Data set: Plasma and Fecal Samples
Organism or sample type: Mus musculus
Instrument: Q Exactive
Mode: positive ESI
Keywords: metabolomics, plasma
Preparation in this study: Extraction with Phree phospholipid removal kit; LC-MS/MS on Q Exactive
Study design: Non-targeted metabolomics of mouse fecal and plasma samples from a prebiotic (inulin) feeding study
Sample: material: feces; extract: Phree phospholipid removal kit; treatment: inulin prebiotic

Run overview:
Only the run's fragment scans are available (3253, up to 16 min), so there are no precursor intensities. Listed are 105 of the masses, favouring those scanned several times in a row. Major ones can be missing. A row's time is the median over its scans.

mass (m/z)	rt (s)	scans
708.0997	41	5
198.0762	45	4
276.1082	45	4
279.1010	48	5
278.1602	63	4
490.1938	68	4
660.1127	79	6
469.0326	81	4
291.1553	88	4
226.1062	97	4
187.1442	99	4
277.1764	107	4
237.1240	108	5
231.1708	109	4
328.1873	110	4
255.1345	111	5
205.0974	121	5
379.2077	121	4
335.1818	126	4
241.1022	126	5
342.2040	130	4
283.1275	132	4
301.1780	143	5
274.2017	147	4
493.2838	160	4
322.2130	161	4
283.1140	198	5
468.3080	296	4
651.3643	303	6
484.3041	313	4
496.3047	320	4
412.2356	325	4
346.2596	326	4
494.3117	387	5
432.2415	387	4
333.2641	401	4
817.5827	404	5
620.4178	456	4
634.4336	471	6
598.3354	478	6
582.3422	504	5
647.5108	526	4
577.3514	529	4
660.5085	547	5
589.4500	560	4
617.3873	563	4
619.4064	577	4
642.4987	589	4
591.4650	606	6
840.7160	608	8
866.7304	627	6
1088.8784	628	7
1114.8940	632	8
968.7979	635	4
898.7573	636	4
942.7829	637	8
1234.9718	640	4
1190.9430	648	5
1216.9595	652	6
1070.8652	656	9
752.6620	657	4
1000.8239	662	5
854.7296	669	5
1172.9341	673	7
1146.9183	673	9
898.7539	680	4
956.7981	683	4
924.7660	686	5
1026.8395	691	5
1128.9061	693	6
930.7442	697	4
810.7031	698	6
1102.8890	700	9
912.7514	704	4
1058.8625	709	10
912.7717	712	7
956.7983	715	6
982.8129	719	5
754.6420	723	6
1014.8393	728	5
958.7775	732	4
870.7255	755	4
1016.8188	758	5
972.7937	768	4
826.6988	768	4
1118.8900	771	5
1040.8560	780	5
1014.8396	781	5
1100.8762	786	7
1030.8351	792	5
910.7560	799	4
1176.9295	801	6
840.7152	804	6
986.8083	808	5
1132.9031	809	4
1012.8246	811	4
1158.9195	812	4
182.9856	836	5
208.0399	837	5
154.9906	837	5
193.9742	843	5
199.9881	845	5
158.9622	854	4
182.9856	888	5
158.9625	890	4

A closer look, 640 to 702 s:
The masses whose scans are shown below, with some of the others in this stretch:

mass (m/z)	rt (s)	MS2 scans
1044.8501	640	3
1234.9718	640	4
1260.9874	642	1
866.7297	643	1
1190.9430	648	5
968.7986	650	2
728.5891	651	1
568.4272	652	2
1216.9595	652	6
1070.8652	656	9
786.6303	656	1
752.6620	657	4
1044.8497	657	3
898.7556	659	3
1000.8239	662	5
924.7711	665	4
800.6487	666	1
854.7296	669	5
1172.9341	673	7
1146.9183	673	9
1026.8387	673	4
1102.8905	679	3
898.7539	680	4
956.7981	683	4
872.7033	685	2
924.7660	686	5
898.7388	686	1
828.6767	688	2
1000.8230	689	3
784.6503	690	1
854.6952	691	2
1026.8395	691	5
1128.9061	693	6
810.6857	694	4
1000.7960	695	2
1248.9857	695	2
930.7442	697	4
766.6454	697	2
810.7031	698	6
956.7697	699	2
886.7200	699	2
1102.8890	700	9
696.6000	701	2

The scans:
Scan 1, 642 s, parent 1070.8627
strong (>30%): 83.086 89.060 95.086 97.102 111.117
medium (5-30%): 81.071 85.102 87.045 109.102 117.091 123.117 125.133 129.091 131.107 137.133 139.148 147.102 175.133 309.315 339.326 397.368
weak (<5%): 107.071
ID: By mass alone: 139.148 C10H19+, 137.133 C10H17+, 131.107 C7H15O2+, 129.091 C7H13O2+, 125.133 C9H17+, 123.117 C9H15+, 117.091 C6H13O2+, 111.117 C8H15+, 109.102 C8H13+, 97.102 C7H13+, 95.086 C7H11+, 89.060 C4H9O2+, 87.045 C4H7O2+, 85.102 C6H13+, 83.086 C6H11+, 81.071 C6H9+. Commonly read as 89.060 (polyethylene glycol unit), though other structures fit.

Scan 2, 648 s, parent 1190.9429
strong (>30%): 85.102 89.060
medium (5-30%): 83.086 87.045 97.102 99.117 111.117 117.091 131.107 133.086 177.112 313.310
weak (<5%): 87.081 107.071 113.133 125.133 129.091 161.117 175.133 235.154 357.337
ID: By mass alone: 131.107 C7H15O2+, 117.091 C6H13O2+, 111.117 C8H15+, 99.117 C7H15+, 97.102 C7H13+, 89.060 C4H9O2+, 87.045 C4H7O2+, 85.102 C6H13+, 83.086 C6H11+. Commonly read as 89.060 (polyethylene glycol unit), though other structures fit.

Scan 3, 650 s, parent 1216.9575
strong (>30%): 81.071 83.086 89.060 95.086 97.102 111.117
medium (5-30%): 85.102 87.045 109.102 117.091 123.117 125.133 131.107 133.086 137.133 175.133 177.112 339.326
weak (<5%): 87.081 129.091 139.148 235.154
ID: By mass alone: 137.133 C10H17+, 133.086 C6H13O3+, 131.107 C7H15O2+, 125.133 C9H17+, 123.117 C9H15+, 117.091 C6H13O2+, 111.117 C8H15+, 109.102 C8H13+, 97.102 C7H13+, 95.086 C7H11+, 89.060 C4H9O2+, 87.045 C4H7O2+, 85.102 C6H13+, 83.086 C6H11+, 81.071 C6H9+. Commonly read as 89.060 (polyethylene glycol unit), though other structures fit.

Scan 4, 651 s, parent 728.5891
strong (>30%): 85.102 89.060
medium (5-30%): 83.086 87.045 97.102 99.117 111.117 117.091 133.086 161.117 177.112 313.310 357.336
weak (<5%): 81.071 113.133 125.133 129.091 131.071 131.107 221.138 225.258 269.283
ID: Tentatively CCCCCCCCCCCCCCCCCCOCCOCCOCCOCCOCCOCCOCCOCCOCCOCCO or a related isomer (C38H78O11, [M+NH4]+).
Annotated peaks:
357.336 C22H45O3+
313.310 C20H41O2+
269.283 C18H37O+
161.117 C8H17O3+
131.107 C7H15O2+
125.133 C9H17+
117.091 C6H13O2+
111.117 C8H15+
99.117 C7H15+
97.102 C7H13+
87.045 C4H7O2+
85.102 C6H13+
83.086 C6H11+

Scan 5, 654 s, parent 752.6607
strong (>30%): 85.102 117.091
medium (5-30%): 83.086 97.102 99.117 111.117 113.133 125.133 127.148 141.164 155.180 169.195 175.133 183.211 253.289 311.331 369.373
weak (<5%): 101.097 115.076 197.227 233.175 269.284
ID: Ion C42H90NO9+, likely [M+NH4]+ of C42H86O9; structure open.
Possible structures for C42H86O9 [M+NH4]+ (probability):
CCCCCCCCCCCCCCCCCCOCC(C)OCC(C)OCC(C)OCC(C)OCC(C)OCC(C)OCC(C)OCC(C)O (in silico) 20%
other 80%
Annotated peaks:
369.373 C24H49O2+
311.331 C21H43O+
253.289 C18H37+
183.211 C13H27+
175.133 C9H19O3+
169.195 C12H25+
155.180 C11H23+
141.164 C10H21+
127.148 C9H19+
125.133 C9H17+
117.091 C6H13O2+
113.133 C8H17+
111.117 C8H15+
101.097 C6H13O+
99.117 C7H15+
97.102 C7H13+
85.102 C6H13+
83.086 C6H11+

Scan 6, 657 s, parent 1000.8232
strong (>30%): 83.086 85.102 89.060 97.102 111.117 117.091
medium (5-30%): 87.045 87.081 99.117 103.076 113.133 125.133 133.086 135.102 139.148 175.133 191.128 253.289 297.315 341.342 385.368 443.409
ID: By mass alone: 139.148 C10H19+, 135.102 C6H15O3+, 125.133 C9H17+, 117.091 C6H13O2+, 113.133 C8H17+, 111.117 C8H15+, 103.076 C5H11O2+, 99.117 C7H15+, 97.102 C7H13+, 89.060 C4H9O2+, 87.081 C5H11O+, 87.045 C4H7O2+, 85.102 C6H13+, 83.086 C6H11+. Commonly read as 89.060 (polyethylene glycol unit), though other structures fit.

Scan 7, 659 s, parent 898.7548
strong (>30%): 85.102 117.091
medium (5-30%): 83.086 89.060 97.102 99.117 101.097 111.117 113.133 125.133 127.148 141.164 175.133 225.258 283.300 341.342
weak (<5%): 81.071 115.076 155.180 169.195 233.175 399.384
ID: Ion C49H104NO12+, likely [M+NH4]+ of C49H100O12; structure open.
Possible structures for C49H100O12 [M+NH4]+ (probability):
CCCCCCCCCCCCCCCCOCC(C)OCC(C)OCC(C)OCC(C)OCC(C)OCC(C)OCC(C)OCC(C)OCC(C)OCC(C)OCC(C)O (in silico) 16%
other 84%
Annotated peaks:
341.342 C22H45O2+
283.300 C19H39O+
225.258 C16H33+
175.133 C9H19O3+
155.180 C11H23+
141.164 C10H21+
127.148 C9H19+
125.133 C9H17+
117.091 C6H13O2+
115.076 C6H11O2+
113.133 C8H17+
111.117 C8H15+
101.097 C6H13O+
99.117 C7H15+
97.102 C7H13+
85.102 C6H13+
83.086 C6H11+

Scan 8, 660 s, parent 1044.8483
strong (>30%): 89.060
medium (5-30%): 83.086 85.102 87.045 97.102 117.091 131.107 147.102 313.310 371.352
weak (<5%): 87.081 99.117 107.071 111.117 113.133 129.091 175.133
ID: Ion formula probably C56H118NO15+.
Annotated peaks:
371.352 C23H47O3+
313.310 C20H41O2+
147.102 C7H15O3+
131.107 C7H15O2+
117.091 C6H13O2+
111.117 C8H15+
97.102 C7H13+
87.045 C4H7O2+
85.102 C6H13+
83.086 C6H11+

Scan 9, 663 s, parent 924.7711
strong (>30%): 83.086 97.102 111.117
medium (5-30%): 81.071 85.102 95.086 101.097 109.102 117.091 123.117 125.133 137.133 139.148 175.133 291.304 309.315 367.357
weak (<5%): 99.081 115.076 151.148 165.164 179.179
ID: By mass alone: 139.148 C10H19+, 137.133 C10H17+, 125.133 C9H17+, 123.117 C9H15+, 117.091 C6H13O2+, 111.117 C8H15+, 109.102 C8H13+, 101.097 C6H13O+, 97.102 C7H13+, 95.086 C7H11+, 85.102 C6H13+, 83.086 C6H11+, 81.071 C6H9+.

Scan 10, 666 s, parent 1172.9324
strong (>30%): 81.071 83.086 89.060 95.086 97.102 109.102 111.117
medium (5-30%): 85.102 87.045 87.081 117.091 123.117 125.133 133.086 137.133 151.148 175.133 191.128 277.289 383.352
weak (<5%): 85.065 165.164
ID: By mass alone: 151.148 C11H19+, 137.133 C10H17+, 125.133 C9H17+, 123.117 C9H15+, 117.091 C6H13O2+, 111.117 C8H15+, 109.102 C8H13+, 97.102 C7H13+, 95.086 C7H11+, 89.060 C4H9O2+, 87.081 C5H11O+, 87.045 C4H7O2+, 85.102 C6H13+, 83.086 C6H11+, 81.071 C6H9+. Commonly read as 89.060 (polyethylene glycol unit), though other structures fit.

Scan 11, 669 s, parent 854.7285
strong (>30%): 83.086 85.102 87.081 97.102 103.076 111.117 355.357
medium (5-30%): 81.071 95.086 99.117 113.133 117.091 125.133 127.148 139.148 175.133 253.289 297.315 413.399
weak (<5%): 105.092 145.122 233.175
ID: Ion formula probably C47H100NO11+.
Annotated peaks:
413.399 C26H53O3+
355.357 C23H47O2+
297.315 C20H41O+
253.289 C18H37+
233.175 C12H25O4+
175.133 C9H19O3+
145.122 C8H17O2+
139.148 C10H19+
127.148 C9H19+
125.133 C9H17+
117.091 C6H13O2+
113.133 C8H17+
111.117 C8H15+
105.092 C5H13O2+
103.076 C5H11O2+
99.117 C7H15+
97.102 C7H13+
95.086 C7H11+
87.081 C5H11O+
85.102 C6H13+
83.086 C6H11+
81.071 C6H9+

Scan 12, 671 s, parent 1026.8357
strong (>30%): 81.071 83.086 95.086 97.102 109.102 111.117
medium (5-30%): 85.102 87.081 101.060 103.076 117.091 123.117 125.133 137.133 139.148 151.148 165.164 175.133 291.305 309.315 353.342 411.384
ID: By mass alone: 165.164 C12H21+, 151.148 C11H19+, 139.148 C10H19+, 137.133 C10H17+, 125.133 C9H17+, 123.117 C9H15+, 117.091 C6H13O2+, 111.117 C8H15+, 109.102 C8H13+, 103.076 C5H11O2+, 101.060 C5H9O2+, 97.102 C7H13+, 95.086 C7H11+, 87.081 C5H11O+, 85.102 C6H13+, 83.086 C6H11+, 81.071 C6H9+.

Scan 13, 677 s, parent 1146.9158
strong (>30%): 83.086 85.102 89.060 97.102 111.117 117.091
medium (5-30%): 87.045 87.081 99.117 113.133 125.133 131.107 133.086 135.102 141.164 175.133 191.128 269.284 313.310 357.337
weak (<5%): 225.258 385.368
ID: By mass alone: 141.164 C10H21+, 135.102 C6H15O3+, 133.086 C6H13O3+, 131.107 C7H15O2+, 125.133 C9H17+, 117.091 C6H13O2+, 113.133 C8H17+, 111.117 C8H15+, 99.117 C7H15+, 97.102 C7H13+, 89.060 C4H9O2+, 87.081 C5H11O+, 87.045 C4H7O2+, 85.102 C6H13+, 83.086 C6H11+. Commonly read as 133.086 (polyethylene glycol unit), 89.060 (polyethylene glycol unit), though other structures fit.

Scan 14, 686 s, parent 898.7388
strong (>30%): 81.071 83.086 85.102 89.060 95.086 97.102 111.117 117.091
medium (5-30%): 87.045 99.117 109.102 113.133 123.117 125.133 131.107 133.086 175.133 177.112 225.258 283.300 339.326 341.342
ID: By mass alone: 133.086 C6H13O3+, 131.107 C7H15O2+, 125.133 C9H17+, 123.117 C9H15+, 117.091 C6H13O2+, 113.133 C8H17+, 111.117 C8H15+, 109.102 C8H13+, 99.117 C7H15+, 97.102 C7H13+, 95.086 C7H11+, 89.060 C4H9O2+, 87.045 C4H7O2+, 85.102 C6H13+, 83.086 C6H11+, 81.071 C6H9+. Commonly read as 133.086 (polyethylene glycol unit), 89.060 (polyethylene glycol unit), though other structures fit.

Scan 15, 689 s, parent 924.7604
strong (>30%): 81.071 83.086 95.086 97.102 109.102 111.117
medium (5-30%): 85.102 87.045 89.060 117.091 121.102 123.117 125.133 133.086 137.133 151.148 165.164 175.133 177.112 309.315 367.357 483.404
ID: By mass alone: 165.164 C12H21+, 151.148 C11H19+, 137.133 C10H17+, 133.086 C6H13O3+, 125.133 C9H17+, 123.117 C9H15+, 117.091 C6H13O2+, 111.117 C8H15+, 109.102 C8H13+, 97.102 C7H13+, 95.086 C7H11+, 89.060 C4H9O2+, 87.045 C4H7O2+, 85.102 C6H13+, 83.086 C6H11+, 81.071 C6H9+. Commonly read as 89.060 (polyethylene glycol unit), though other structures fit.

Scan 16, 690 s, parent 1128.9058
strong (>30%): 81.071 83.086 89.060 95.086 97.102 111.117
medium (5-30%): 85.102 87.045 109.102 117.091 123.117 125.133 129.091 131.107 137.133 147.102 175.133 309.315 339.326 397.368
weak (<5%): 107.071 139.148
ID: By mass alone: 137.133 C10H17+, 131.107 C7H15O2+, 129.091 C7H13O2+, 125.133 C9H17+, 123.117 C9H15+, 117.091 C6H13O2+, 111.117 C8H15+, 109.102 C8H13+, 97.102 C7H13+, 95.086 C7H11+, 89.060 C4H9O2+, 87.045 C4H7O2+, 85.102 C6H13+, 83.086 C6H11+, 81.071 C6H9+. Commonly read as 89.060 (polyethylene glycol unit), though other structures fit.

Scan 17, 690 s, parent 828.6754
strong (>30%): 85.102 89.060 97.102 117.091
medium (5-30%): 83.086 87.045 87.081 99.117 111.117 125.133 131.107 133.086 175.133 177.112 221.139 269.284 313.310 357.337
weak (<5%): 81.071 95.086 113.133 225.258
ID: Ion C44H94NO12+, likely [M+NH4]+ of C44H90O12; structure open.
Annotated peaks:
357.337 C22H45O3+
313.310 C20H41O2+
269.284 C18H37O+
225.258 C16H33+
175.133 C9H19O3+
131.107 C7H15O2+
125.133 C9H17+
117.091 C6H13O2+
113.133 C8H17+
111.117 C8H15+
99.117 C7H15+
97.102 C7H13+
95.086 C7H11+
87.081 C5H11O+
87.045 C4H7O2+
85.102 C6H13+
83.086 C6H11+
81.071 C6H9+

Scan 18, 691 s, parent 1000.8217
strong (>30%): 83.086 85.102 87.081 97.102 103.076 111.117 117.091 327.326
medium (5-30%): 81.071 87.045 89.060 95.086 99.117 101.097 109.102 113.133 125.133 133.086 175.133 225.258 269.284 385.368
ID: By mass alone: 133.086 C6H13O3+, 125.133 C9H17+, 117.091 C6H13O2+, 113.133 C8H17+, 111.117 C8H15+, 109.102 C8H13+, 103.076 C5H11O2+, 101.097 C6H13O+, 99.117 C7H15+, 97.102 C7H13+, 95.086 C7H11+, 89.060 C4H9O2+, 87.081 C5H11O+, 87.045 C4H7O2+, 85.102 C6H13+, 83.086 C6H11+, 81.071 C6H9+. Commonly read as 89.060 (polyethylene glycol unit), though other structures fit.

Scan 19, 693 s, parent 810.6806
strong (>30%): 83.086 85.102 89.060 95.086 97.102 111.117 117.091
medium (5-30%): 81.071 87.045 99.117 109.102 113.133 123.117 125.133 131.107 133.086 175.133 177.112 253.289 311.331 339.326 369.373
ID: By mass alone: 133.086 C6H13O3+, 131.107 C7H15O2+, 125.133 C9H17+, 123.117 C9H15+, 117.091 C6H13O2+, 113.133 C8H17+, 111.117 C8H15+, 109.102 C8H13+, 99.117 C7H15+, 97.102 C7H13+, 95.086 C7H11+, 89.060 C4H9O2+, 87.045 C4H7O2+, 85.102 C6H13+, 83.086 C6H11+, 81.071 C6H9+. Commonly read as 89.060 (polyethylene glycol unit), though other structures fit.

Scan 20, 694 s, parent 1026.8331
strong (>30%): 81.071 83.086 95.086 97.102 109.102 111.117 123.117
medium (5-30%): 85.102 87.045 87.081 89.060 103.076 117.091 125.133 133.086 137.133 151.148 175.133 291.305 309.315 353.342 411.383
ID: By mass alone: 151.148 C11H19+, 137.133 C10H17+, 133.086 C6H13O3+, 125.133 C9H17+, 123.117 C9H15+, 117.091 C6H13O2+, 111.117 C8H15+, 109.102 C8H13+, 103.076 C5H11O2+, 97.102 C7H13+, 95.086 C7H11+, 89.060 C4H9O2+, 87.081 C5H11O+, 87.045 C4H7O2+, 85.102 C6H13+, 83.086 C6H11+, 81.071 C6H9+. Commonly read as 89.060 (polyethylene glycol unit), though other structures fit.

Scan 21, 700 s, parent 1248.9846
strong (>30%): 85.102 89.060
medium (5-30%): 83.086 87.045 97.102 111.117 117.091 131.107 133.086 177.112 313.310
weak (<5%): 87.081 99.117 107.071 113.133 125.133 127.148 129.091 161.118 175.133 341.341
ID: By mass alone: 133.086 C6H13O3+, 131.107 C7H15O2+, 117.091 C6H13O2+, 111.117 C8H15+, 97.102 C7H13+, 89.060 C4H9O2+, 87.045 C4H7O2+, 85.102 C6H13+, 83.086 C6H11+. Commonly read as 89.060 (polyethylene glycol unit), though other structures fit.

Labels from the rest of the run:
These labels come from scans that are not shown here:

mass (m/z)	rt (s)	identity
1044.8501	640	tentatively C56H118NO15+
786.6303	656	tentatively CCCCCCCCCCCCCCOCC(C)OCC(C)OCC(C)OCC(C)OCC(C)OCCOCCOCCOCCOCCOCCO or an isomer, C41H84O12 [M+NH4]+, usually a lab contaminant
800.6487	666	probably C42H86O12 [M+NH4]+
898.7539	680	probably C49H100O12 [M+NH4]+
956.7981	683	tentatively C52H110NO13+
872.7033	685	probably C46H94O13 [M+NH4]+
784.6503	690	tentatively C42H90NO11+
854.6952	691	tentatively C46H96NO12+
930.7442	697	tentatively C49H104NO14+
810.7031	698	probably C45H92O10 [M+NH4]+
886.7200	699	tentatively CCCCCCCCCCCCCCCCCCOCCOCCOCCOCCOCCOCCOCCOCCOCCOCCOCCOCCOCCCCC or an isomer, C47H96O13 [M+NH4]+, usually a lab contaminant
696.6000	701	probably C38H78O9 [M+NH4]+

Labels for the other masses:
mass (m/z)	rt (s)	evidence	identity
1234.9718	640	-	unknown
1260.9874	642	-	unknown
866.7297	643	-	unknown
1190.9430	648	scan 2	unknown
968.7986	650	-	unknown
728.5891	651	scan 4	tentatively CCCCCCCCCCCCCCCCCCOCCOCCOCCOCCOCCOCCOCCOCCOCCOCCO or an isomer, C38H78O11 [M+NH4]+, usually a lab contaminant
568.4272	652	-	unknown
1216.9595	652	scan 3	unknown
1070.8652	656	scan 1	unknown
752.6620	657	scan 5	probably C42H86O9 [M+NH4]+
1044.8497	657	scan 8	tentatively C56H118NO15+
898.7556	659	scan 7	probably C49H100O12 [M+NH4]+
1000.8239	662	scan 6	unknown
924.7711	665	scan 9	unknown
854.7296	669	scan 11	tentatively C47H100NO11+
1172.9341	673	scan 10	unknown
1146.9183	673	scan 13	unknown
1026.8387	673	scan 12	unknown
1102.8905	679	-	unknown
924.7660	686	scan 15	unknown
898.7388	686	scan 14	unknown
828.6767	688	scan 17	probably C44H90O12 [M+NH4]+
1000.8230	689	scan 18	unknown
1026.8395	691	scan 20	unknown
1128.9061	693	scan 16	unknown
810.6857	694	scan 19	unknown
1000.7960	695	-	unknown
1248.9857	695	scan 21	unknown
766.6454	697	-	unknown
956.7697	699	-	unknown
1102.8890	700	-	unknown